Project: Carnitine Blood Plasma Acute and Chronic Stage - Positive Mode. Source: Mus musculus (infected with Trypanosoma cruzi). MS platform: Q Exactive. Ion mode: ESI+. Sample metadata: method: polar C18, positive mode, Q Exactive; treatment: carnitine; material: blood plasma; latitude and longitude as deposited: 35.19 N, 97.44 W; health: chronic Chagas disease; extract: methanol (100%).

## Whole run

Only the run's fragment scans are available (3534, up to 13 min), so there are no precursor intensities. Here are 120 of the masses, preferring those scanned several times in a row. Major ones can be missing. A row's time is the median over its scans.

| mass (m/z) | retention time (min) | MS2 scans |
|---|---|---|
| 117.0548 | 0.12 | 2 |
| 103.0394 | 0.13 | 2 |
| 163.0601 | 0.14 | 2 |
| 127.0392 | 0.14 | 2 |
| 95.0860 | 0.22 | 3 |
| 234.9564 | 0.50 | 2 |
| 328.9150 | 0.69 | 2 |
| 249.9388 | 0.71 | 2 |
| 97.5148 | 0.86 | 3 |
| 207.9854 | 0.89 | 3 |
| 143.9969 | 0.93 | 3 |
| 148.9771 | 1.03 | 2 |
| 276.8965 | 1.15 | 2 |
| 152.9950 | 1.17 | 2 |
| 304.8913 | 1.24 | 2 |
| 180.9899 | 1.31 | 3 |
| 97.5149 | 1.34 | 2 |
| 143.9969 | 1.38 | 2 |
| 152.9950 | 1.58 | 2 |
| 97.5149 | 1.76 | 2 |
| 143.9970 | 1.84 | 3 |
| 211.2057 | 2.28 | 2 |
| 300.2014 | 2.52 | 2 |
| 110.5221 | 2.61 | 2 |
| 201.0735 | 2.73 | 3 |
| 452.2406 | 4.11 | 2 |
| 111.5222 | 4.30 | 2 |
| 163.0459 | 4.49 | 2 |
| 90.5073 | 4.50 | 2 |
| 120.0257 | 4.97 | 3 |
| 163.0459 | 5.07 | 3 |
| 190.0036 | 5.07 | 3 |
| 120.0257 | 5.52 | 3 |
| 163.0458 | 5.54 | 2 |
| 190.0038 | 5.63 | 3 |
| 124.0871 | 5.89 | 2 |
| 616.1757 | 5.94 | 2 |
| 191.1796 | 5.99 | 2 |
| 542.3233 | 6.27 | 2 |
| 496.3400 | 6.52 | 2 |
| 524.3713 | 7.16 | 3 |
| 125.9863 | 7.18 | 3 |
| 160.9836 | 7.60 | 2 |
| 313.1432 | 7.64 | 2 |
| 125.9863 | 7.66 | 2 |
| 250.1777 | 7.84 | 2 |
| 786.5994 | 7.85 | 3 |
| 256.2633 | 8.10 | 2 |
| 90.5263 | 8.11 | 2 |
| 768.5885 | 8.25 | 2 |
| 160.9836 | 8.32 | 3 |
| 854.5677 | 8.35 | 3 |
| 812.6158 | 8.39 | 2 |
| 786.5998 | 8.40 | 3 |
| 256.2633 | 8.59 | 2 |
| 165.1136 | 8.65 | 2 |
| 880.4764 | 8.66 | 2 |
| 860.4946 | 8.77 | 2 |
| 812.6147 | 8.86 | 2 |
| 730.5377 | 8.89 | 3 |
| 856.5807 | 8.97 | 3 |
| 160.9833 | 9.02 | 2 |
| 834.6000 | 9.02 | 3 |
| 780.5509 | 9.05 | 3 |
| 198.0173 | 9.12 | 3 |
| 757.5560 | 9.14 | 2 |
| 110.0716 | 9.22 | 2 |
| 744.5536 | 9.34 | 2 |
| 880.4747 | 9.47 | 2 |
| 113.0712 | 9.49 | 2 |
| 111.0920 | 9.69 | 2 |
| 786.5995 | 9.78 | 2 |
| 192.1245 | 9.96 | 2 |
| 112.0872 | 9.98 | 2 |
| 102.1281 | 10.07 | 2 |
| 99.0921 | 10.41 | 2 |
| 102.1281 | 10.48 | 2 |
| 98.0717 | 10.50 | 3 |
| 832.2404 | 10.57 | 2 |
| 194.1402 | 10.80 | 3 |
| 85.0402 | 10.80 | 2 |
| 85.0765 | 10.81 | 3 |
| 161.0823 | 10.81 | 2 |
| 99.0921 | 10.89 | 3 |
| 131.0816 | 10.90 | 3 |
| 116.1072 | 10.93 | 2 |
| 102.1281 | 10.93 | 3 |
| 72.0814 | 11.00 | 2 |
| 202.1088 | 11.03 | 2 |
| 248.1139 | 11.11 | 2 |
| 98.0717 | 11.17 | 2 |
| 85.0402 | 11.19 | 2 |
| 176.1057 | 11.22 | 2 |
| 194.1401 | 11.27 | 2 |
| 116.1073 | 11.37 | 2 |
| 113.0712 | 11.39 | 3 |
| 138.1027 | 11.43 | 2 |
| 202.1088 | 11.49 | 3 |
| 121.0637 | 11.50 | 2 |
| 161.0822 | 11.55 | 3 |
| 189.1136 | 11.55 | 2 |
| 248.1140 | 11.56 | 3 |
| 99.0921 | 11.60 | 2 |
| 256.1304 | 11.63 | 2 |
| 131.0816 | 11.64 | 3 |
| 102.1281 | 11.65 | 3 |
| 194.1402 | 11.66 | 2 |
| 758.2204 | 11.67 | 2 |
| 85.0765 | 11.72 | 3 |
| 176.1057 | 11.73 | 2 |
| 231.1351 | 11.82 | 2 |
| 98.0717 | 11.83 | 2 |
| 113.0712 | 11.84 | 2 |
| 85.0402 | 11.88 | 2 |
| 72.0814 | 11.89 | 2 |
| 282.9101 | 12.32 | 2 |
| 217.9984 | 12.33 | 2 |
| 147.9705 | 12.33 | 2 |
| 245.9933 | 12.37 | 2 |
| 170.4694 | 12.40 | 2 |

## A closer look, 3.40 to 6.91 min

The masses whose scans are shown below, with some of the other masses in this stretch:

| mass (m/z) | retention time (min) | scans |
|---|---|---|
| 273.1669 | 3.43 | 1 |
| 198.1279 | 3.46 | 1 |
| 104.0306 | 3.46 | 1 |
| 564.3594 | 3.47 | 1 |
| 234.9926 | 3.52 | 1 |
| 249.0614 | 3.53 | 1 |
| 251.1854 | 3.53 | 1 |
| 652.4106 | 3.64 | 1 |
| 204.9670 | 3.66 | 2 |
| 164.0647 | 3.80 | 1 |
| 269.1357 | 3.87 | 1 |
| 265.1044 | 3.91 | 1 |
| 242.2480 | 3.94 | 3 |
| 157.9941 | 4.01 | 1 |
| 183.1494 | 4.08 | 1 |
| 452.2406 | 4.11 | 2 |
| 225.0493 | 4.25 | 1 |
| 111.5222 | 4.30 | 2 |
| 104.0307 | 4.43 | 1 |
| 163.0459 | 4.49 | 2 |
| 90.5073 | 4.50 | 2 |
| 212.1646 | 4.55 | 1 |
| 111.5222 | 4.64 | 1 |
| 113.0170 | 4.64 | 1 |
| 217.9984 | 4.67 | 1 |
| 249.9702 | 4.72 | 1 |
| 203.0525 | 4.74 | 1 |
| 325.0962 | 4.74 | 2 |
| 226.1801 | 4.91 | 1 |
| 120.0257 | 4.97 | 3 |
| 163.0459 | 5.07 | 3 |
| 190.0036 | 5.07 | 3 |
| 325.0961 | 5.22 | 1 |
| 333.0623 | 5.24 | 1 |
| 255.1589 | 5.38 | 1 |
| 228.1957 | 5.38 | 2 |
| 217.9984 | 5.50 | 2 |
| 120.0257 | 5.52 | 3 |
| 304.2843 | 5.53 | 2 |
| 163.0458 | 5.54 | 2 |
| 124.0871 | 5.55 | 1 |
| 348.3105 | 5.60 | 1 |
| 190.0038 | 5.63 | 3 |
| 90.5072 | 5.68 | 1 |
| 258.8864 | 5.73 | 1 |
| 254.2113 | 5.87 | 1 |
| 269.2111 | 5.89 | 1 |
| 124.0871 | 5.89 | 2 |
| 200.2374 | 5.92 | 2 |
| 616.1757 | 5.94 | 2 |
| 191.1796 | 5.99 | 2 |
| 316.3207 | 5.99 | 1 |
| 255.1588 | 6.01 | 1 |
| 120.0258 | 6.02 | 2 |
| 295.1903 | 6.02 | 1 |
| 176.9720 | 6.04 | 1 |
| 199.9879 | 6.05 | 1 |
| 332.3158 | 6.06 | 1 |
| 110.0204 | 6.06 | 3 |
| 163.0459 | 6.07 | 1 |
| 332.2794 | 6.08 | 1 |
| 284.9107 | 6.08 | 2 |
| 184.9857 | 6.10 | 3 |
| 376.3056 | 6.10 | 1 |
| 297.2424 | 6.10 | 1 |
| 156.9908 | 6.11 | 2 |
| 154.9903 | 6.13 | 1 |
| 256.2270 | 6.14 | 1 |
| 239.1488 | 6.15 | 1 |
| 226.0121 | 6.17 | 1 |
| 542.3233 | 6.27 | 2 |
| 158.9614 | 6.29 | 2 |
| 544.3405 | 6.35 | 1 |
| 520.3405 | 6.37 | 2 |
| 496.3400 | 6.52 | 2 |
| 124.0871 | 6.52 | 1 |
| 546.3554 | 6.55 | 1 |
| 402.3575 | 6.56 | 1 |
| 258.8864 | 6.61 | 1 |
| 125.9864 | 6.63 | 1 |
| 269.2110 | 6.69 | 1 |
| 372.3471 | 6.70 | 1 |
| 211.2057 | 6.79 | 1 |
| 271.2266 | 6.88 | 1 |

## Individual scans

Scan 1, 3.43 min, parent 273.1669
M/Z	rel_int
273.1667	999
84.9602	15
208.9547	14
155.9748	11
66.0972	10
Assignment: Ion formula probably C12H26NaO5+. This ion alone may not settle the call.

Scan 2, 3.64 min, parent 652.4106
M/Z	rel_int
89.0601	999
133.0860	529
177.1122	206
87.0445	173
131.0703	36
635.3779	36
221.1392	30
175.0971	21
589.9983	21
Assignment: [M+NH4]+ of C28H58O15. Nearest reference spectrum HO-PEG14-OH, C(COCCOCCOCCOCCOCCOCCOCCOCCOCCOCCOCCO)OCCOCCO; the fit is partial, so an isomer is as likely.
Fragment ions: m/z 87.0445 C4H7O2+; m/z 89.0601 C4H9O2+; m/z 131.0703 C6H11O3+; m/z 133.0860 C6H13O3+; m/z 175.0971 C8H15O4+; m/z 177.1122 C8H17O4+; m/z 221.1392 C10H21O5+

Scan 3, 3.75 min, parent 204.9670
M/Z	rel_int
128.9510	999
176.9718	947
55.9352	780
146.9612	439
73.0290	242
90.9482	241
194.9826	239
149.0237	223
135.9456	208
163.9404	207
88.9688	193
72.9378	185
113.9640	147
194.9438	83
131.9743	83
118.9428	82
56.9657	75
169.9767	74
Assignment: Reads as inorganic or metal-containing ion.

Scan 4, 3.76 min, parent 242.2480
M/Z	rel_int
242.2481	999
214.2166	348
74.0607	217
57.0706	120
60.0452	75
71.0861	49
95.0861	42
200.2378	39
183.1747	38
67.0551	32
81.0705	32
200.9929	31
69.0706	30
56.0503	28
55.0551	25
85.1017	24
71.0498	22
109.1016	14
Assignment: Likely formula C15H31NO ([M+H]+, ion C15H32NO+).
Fragment ions: m/z 55.0551 C4H7+; m/z 56.0503 C3H6N+; m/z 57.0706 C4H9+; m/z 60.0452 C2H6NO+; m/z 67.0551 C5H7+; m/z 69.0706 C5H9+; m/z 71.0498 C4H7O+; m/z 71.0861 C5H11+; m/z 74.0607 C3H8NO+; m/z 81.0705 C6H9+; m/z 85.1017 C6H13+; m/z 95.0861 C7H11+; m/z 183.1747 C12H23O+ (loss of C3H9N); m/z 200.2378 C13H30N+ (loss of C2H2O); m/z 214.2166 C13H28NO+ (loss of C2H4); m/z 242.2481 C15H32NO+ precursor

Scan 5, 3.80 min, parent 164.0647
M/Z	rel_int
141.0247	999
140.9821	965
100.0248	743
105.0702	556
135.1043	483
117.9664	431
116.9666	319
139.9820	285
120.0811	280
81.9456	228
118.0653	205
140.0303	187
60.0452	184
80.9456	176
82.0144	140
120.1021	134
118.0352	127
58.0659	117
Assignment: Small ions: 105.0702 C8H9+. No formula scored well. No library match.

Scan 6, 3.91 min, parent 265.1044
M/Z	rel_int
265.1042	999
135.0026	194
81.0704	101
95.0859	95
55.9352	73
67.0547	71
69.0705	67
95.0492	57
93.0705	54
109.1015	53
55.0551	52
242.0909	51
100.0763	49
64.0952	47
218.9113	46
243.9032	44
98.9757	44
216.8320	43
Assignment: Small ions: 109.1015 C8H13+, 100.0763 C5H10NO+, 95.0859 C7H11+, 93.0705 C7H9+, 81.0704 C6H9+, 69.0705 C5H9+, 67.0547 C5H7+, 55.0551 C4H7+. No formula scored well. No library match.

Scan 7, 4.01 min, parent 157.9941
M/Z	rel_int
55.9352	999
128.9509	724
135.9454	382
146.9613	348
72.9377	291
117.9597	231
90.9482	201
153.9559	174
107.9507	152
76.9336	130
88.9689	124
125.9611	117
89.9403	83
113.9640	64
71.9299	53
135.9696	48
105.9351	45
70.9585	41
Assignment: Reads as inorganic or metal-containing ion.

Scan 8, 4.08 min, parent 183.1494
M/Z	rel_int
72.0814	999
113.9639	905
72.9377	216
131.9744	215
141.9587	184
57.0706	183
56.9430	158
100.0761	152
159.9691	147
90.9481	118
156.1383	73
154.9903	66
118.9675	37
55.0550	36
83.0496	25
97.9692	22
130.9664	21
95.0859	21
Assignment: Likely formula C10H18N2O ([M+H]+, ion C10H19N2O+). Much of the strong signal is not assigned to this ion.

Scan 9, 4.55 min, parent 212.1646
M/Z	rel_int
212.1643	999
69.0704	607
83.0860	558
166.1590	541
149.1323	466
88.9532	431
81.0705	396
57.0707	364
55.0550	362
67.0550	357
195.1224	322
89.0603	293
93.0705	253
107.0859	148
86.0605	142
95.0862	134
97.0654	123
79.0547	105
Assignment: Ion formula C12H22NO2+; adduct and structure open.
Fragment ions: m/z 55.0550 C4H7+; m/z 57.0707 C4H9+; m/z 67.0550 C5H7+; m/z 69.0704 C5H9+; m/z 79.0547 C6H7+; m/z 81.0705 C6H9+; m/z 83.0860 C6H11+; m/z 86.0605 C4H8NO+; m/z 93.0705 C7H9+; m/z 95.0862 C7H11+; m/z 97.0654 C6H9O+; m/z 107.0859 C8H11+; m/z 149.1323 C11H17+ (loss of CH5NO2); m/z 166.1590 C11H20N+ (loss of CH2O2); m/z 212.1643 C12H22NO2+ precursor

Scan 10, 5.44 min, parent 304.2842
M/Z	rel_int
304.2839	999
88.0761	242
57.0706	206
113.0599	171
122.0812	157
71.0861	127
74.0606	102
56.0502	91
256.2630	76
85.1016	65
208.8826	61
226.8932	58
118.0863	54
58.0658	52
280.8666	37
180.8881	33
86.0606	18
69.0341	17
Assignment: Ion formula C17H38NO3+; adduct and structure open.
Fragment ions: m/z 56.0502 C3H6N+; m/z 57.0706 C4H9+; m/z 58.0658 C3H8N+; m/z 69.0341 C4H5O+; m/z 71.0861 C5H11+; m/z 74.0606 C3H8NO+; m/z 85.1016 C6H13+; m/z 86.0606 C4H8NO+; m/z 88.0761 C4H10NO+; m/z 113.0599 C6H9O2+; m/z 118.0863 C5H12NO2+; m/z 122.0812 C4H12NO3+; m/z 256.2630 C16H34NO+ (loss of CH4O2); m/z 304.2839 C17H38NO3+ precursor

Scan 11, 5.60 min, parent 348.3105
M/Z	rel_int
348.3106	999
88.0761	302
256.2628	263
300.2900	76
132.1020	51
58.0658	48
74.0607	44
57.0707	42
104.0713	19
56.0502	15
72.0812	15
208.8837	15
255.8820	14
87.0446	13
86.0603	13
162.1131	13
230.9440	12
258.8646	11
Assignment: Ion formula C19H42NO4+; adduct and structure open.
Fragment ions: m/z 56.0502 C3H6N+; m/z 57.0707 C4H9+; m/z 58.0658 C3H8N+; m/z 72.0812 C4H10N+; m/z 74.0607 C3H8NO+; m/z 86.0603 C4H8NO+; m/z 87.0446 C4H7O2+; m/z 88.0761 C4H10NO+; m/z 104.0713 C4H10NO2+; m/z 132.1020 C6H14NO2+; m/z 162.1131 C7H16NO3+; m/z 300.2900 C18H38NO2+ (loss of CH4O2); m/z 348.3106 C19H42NO4+ precursor

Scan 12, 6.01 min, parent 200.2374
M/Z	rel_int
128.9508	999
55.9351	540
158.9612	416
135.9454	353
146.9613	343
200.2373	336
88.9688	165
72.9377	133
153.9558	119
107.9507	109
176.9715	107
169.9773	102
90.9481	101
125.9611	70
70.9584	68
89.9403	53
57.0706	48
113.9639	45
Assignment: Ion formula probably C13H30N+. The call may need more than this one scan. Much of the strong signal is not assigned to this ion.

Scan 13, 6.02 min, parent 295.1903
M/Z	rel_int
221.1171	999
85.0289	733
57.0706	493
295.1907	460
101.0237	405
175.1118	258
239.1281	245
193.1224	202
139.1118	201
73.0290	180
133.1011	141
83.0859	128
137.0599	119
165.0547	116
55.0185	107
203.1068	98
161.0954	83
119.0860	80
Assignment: Likely formula C17H26O4 ([M+H]+, ion C17H27O4+).
Fragment ions: m/z 55.0185 C3H3O+; m/z 57.0706 C4H9+; m/z 73.0290 C3H5O2+; m/z 83.0859 C6H11+; m/z 85.0289 C4H5O2+; m/z 101.0237 C4H5O3+; m/z 119.0860 C9H11+; m/z 133.1011 C10H13+; m/z 137.0599 C8H9O2+; m/z 139.1118 C9H15O+; m/z 165.0547 C9H9O3+; m/z 175.1118 C12H15O+; m/z 193.1224 C12H17O2+; m/z 221.1171 C13H17O3+ (loss of C4H10O); m/z 239.1281 C13H19O4+ (loss of C4H8); m/z 295.1907 C17H27O4+ precursor

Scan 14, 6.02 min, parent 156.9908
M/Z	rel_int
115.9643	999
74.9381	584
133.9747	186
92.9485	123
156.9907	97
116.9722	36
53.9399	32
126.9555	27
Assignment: Reads as inorganic or metal-containing ion.

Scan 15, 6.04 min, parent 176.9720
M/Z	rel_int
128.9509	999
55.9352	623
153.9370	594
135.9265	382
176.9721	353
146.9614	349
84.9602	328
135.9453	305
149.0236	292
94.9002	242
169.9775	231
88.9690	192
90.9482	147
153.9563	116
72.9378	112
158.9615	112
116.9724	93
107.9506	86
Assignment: Reads as inorganic or metal-containing ion.

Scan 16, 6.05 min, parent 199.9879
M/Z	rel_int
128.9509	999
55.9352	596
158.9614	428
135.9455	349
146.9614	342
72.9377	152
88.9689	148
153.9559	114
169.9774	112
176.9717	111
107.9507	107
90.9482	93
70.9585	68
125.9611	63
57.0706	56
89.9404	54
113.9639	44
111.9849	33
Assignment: Reads as inorganic or metal-containing ion.

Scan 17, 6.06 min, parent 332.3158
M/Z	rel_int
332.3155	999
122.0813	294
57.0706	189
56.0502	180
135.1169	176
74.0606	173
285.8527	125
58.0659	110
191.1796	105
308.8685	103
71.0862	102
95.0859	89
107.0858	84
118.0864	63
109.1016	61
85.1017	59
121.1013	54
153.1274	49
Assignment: Ion formula C19H42NO3+; adduct and structure open. This scan alone may not settle the call.
Possible structures for C19H42NO3 [M]+ (probability): CCCCCCCCCCCCCCC[N+](O)(CCO)CCO (in silico) 0.13; other 0.87
Fragment ions: m/z 56.0502 C3H6N+; m/z 57.0706 C4H9+; m/z 58.0659 C3H8N+; m/z 71.0862 C5H11+; m/z 74.0606 C3H8NO+; m/z 85.1017 C6H13+; m/z 95.0859 C7H11+; m/z 107.0858 C8H11+; m/z 109.1016 C8H13+; m/z 118.0864 C5H12NO2+; m/z 121.1013 C9H13+; m/z 122.0813 C4H12NO3+; m/z 135.1169 C10H15+; m/z 153.1274 C10H17O+; m/z 332.3155 C19H42NO3+ precursor

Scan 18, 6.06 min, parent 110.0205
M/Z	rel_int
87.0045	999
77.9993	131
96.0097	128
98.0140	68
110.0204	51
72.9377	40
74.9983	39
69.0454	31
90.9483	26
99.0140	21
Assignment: Reads as inorganic or metal-containing ion. This scan alone may not settle the call.

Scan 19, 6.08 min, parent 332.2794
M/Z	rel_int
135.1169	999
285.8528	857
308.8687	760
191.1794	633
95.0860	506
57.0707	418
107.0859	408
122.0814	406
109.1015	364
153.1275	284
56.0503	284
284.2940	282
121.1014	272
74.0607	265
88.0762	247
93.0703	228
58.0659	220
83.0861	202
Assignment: Ion formula probably C18H38NO4+.
Fragment ions: m/z 57.0707 C4H9+; m/z 83.0861 C6H11+; m/z 93.0703 C7H9+; m/z 95.0860 C7H11+; m/z 107.0859 C8H11+; m/z 109.1015 C8H13+; m/z 121.1014 C9H13+; m/z 135.1169 C10H15+; m/z 153.1275 C10H17O+

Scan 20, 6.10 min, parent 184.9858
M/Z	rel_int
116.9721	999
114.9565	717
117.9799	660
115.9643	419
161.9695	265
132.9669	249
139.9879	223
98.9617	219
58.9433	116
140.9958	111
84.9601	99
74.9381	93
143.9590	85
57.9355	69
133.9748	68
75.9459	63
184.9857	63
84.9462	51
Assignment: Reads as inorganic or metal-containing ion.

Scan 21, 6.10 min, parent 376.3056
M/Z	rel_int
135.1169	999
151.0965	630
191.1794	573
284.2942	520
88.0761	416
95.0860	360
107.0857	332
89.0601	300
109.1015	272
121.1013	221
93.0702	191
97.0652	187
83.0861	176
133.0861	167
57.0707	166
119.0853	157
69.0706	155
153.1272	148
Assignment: Ion formula probably C20H42NO5+.
Fragment ions: m/z 57.0707 C4H9+; m/z 69.0706 C5H9+; m/z 83.0861 C6H11+; m/z 93.0702 C7H9+; m/z 95.0860 C7H11+; m/z 97.0652 C6H9O+; m/z 107.0857 C8H11+; m/z 109.1015 C8H13+; m/z 119.0853 C9H11+; m/z 121.1013 C9H13+; m/z 135.1169 C10H15+; m/z 151.0965 C6H15O4+; m/z 153.1272 C10H17O+; m/z 191.1794 C14H23+; m/z 284.2942 C18H38NO+ (loss of C2H4O4)

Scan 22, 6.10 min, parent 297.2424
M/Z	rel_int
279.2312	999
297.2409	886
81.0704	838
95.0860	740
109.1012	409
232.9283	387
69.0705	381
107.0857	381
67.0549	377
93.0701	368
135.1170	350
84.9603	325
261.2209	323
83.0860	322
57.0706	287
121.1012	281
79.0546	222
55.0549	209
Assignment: Precursor loses 2 H2O to 261.2209. Small ions: 135.1170 C10H15+, 121.1012 C9H13+, 109.1012 C8H13+, 107.0857 C8H11+, 95.0860 C7H11+, 93.0701 C7H9+, 83.0860 C6H11+, 81.0704 C6H9+, 79.0546 C6H7+, 69.0705 C5H9+, 67.0549 C5H7+, 57.0706 C4H9+, 55.0549 C4H7+. No formula scored well. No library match.

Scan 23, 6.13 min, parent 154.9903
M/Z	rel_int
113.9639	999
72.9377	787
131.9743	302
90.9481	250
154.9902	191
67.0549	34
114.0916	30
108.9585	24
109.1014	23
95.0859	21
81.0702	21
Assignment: Reads as inorganic or metal-containing ion.

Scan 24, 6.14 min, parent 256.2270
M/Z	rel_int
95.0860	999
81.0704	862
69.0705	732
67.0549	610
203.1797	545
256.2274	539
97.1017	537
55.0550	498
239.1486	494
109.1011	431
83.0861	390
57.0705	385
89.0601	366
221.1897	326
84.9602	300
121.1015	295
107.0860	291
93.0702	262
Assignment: Ion formula C15H30NO2+; adduct and structure open.
Fragment ions: m/z 55.0550 C4H7+; m/z 57.0705 C4H9+; m/z 67.0549 C5H7+; m/z 69.0705 C5H9+; m/z 81.0704 C6H9+; m/z 83.0861 C6H11+; m/z 93.0702 C7H9+; m/z 95.0860 C7H11+; m/z 97.1017 C7H13+; m/z 107.0860 C8H11+; m/z 109.1011 C8H13+; m/z 121.1015 C9H13+; m/z 203.1797 C15H23+ (loss of 2 H2O + NH3); m/z 221.1897 C15H25O+ (loss of H2O + NH3); m/z 256.2274 C15H30NO2+ precursor

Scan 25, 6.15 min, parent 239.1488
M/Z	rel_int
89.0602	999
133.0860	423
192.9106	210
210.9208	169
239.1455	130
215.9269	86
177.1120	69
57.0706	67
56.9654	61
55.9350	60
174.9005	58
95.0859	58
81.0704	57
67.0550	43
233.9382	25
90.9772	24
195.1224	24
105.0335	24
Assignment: Likely pentaethylene glycol, OCCOCCOCCOCCOCCO (C10H22O6, [M+H]+).
Possible structures for C10H22O6 [M+H]+ (probability): pentaethylene glycol, OCCOCCOCCOCCOCCO 0.89; other 0.11
Fragment ions: m/z 57.0706 C4H9+; m/z 67.0550 C5H7+; m/z 81.0704 C6H9+; m/z 89.0602 C4H9O2+ from *CCOCCO; m/z 95.0859 C7H11+; m/z 133.0860 C6H13O3+ from *CCOCCOCCO; m/z 177.1120 C8H17O4+ from *CCOCCOCCOCCO

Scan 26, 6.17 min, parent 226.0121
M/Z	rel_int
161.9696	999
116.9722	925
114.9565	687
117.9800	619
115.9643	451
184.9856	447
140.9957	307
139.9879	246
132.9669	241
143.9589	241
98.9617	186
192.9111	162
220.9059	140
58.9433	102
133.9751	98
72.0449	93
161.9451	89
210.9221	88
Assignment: Reads as inorganic or metal-containing ion.

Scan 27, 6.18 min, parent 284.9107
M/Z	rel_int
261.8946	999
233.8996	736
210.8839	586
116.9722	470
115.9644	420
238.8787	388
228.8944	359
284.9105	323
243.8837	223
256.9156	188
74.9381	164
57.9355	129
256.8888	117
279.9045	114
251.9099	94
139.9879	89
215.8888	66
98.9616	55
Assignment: Reads as inorganic or metal-containing ion.

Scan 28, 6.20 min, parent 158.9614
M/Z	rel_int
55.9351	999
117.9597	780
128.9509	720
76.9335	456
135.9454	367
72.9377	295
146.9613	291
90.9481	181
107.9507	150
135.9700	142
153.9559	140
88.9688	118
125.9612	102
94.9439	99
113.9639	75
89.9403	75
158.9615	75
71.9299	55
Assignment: Reads as salt cluster ion.

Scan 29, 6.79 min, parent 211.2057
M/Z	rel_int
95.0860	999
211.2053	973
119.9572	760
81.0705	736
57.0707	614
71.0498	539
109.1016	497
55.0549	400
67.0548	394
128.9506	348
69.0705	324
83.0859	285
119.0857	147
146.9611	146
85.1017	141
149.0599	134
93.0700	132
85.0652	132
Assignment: Ion formula C14H27O+; adduct and structure open.
Fragment ions: m/z 55.0549 C4H7+; m/z 57.0707 C4H9+; m/z 67.0548 C5H7+; m/z 69.0705 C5H9+; m/z 71.0498 C4H7O+; m/z 81.0705 C6H9+; m/z 83.0859 C6H11+; m/z 85.0652 C5H9O+; m/z 85.1017 C6H13+; m/z 93.0700 C7H9+; m/z 95.0860 C7H11+; m/z 109.1016 C8H13+; m/z 211.2053 C14H27O+ precursor

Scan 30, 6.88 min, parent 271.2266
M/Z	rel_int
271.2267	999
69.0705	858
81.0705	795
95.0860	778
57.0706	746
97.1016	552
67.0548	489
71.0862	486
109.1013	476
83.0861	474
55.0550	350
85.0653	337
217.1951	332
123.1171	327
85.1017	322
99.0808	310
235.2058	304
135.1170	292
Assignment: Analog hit: FA 16:1 | [M+H-H2O]+ | delta +34.0055 | +H2O2. That gives C16H31O3+. Probably two hydroxyls across a double bond; the site is not known. Treat the relationship as a lead only.
Fragment ions: m/z 55.0550 C4H7+; m/z 57.0706 C4H9+; m/z 67.0548 C5H7+; m/z 69.0705 C5H9+; m/z 71.0862 C5H11+; m/z 81.0705 C6H9+; m/z 83.0861 C6H11+; m/z 85.0653 C5H9O+; m/z 85.1017 C6H13+; m/z 95.0860 C7H11+; m/z 97.1016 C7H13+; m/z 99.0808 C6H11O+; m/z 109.1013 C8H13+; m/z 123.1171 C9H15+; m/z 135.1170 C10H15+; m/z 271.2267 C16H31O3+ precursor

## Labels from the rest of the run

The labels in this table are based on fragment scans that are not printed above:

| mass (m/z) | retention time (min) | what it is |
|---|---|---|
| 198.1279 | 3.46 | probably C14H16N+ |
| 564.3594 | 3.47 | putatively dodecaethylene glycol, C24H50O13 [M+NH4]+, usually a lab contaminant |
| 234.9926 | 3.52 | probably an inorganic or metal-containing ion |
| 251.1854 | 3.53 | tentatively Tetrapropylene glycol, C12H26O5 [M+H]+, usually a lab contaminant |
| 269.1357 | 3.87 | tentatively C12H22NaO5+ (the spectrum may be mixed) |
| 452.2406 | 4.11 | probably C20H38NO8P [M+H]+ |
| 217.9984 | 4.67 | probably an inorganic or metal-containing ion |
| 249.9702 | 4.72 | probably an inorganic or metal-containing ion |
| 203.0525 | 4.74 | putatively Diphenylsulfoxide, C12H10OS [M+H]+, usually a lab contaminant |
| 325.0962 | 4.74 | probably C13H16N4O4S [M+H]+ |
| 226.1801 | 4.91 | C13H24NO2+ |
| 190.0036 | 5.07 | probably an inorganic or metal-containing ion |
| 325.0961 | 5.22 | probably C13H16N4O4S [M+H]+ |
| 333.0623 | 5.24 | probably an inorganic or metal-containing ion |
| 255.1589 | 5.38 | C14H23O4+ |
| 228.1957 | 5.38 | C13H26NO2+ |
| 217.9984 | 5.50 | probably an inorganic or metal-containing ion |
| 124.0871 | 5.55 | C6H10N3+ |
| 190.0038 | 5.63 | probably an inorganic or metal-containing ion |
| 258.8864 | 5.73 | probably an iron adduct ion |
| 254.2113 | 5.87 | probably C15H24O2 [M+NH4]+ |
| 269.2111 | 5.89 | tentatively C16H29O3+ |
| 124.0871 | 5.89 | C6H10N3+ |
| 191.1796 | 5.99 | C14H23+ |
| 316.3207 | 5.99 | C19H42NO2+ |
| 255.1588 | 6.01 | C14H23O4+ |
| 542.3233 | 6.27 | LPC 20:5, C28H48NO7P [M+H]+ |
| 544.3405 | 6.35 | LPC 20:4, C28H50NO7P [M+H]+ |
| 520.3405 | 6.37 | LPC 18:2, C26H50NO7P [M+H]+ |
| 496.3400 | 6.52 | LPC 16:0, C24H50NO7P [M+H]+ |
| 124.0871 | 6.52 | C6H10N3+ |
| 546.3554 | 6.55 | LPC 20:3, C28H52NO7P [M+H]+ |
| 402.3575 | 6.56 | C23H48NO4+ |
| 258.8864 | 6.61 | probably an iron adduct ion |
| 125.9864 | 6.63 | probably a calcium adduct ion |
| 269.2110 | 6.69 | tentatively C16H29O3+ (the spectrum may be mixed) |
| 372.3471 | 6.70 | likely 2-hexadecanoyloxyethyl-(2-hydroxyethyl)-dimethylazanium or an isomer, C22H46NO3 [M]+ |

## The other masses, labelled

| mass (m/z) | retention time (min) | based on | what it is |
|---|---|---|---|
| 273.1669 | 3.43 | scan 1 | tentatively C12H26NaO5+ |
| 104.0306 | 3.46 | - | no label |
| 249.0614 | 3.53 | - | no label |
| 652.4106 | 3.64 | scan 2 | tentatively HO-PEG14-OH or an isomer, C28H58O15 [M+NH4]+, usually a lab contaminant |
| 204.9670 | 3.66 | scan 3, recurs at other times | probably an inorganic or metal-containing ion (perhaps background, or a peak's tail) |
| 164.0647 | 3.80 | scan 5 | no label |
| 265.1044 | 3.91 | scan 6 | no label |
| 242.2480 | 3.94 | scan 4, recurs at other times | probably C15H31NO [M+H]+ (perhaps background, or a peak's tail) |
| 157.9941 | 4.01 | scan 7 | probably an inorganic or metal-containing ion |
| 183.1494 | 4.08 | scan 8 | probably C10H18N2O [M+H]+ (the spectrum may be mixed) |
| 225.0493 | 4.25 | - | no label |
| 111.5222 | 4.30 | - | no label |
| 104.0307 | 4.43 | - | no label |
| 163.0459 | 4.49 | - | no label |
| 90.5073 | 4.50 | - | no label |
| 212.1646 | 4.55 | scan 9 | C12H22NO2+ |
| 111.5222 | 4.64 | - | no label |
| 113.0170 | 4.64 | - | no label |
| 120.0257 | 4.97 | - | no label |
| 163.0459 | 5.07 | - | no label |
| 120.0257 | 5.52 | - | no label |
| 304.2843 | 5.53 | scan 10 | C17H38NO3+ |
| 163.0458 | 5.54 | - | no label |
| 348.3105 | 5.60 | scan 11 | C19H42NO4+ |
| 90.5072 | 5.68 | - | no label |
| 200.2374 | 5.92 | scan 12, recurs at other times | tentatively C13H30N+ (the spectrum may be mixed) (perhaps background, or a peak's tail) |
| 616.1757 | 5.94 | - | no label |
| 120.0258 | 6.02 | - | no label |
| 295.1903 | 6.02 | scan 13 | probably C17H26O4 [M+H]+ |
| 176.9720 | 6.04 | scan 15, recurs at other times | probably an inorganic or metal-containing ion (perhaps background, or a peak's tail) |
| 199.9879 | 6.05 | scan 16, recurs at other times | probably an inorganic or metal-containing ion (perhaps background, or a peak's tail) |
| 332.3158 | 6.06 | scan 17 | probably C19H42NO3+ |
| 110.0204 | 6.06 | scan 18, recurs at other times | probably an inorganic or metal-containing ion (perhaps background, or a peak's tail) |
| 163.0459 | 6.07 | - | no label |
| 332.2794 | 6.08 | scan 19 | tentatively C18H38NO4+ |
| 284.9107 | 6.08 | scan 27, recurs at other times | probably an inorganic or metal-containing ion (perhaps background, or a peak's tail) |
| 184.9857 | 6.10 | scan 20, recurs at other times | probably an inorganic or metal-containing ion (perhaps background, or a peak's tail) |
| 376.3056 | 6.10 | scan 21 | tentatively C20H42NO5+ |
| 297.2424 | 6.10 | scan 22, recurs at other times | no label (perhaps background, or a peak's tail) |
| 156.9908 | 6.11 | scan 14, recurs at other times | probably an inorganic or metal-containing ion (perhaps background, or a peak's tail) |
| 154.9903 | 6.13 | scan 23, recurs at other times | probably an inorganic or metal-containing ion (perhaps background, or a peak's tail) |
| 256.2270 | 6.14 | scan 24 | C15H30NO2+ |
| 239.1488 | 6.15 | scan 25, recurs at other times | likely pentaethylene glycol, C10H22O6 [M+H]+, usually a lab contaminant (perhaps background, or a peak's tail) |
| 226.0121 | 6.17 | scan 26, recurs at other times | probably an inorganic or metal-containing ion (perhaps background, or a peak's tail) |
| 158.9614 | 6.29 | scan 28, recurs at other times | probably a salt cluster ion (perhaps background, or a peak's tail) |
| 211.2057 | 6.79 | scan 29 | C14H27O+ |
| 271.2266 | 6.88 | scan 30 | C16H31O3+ |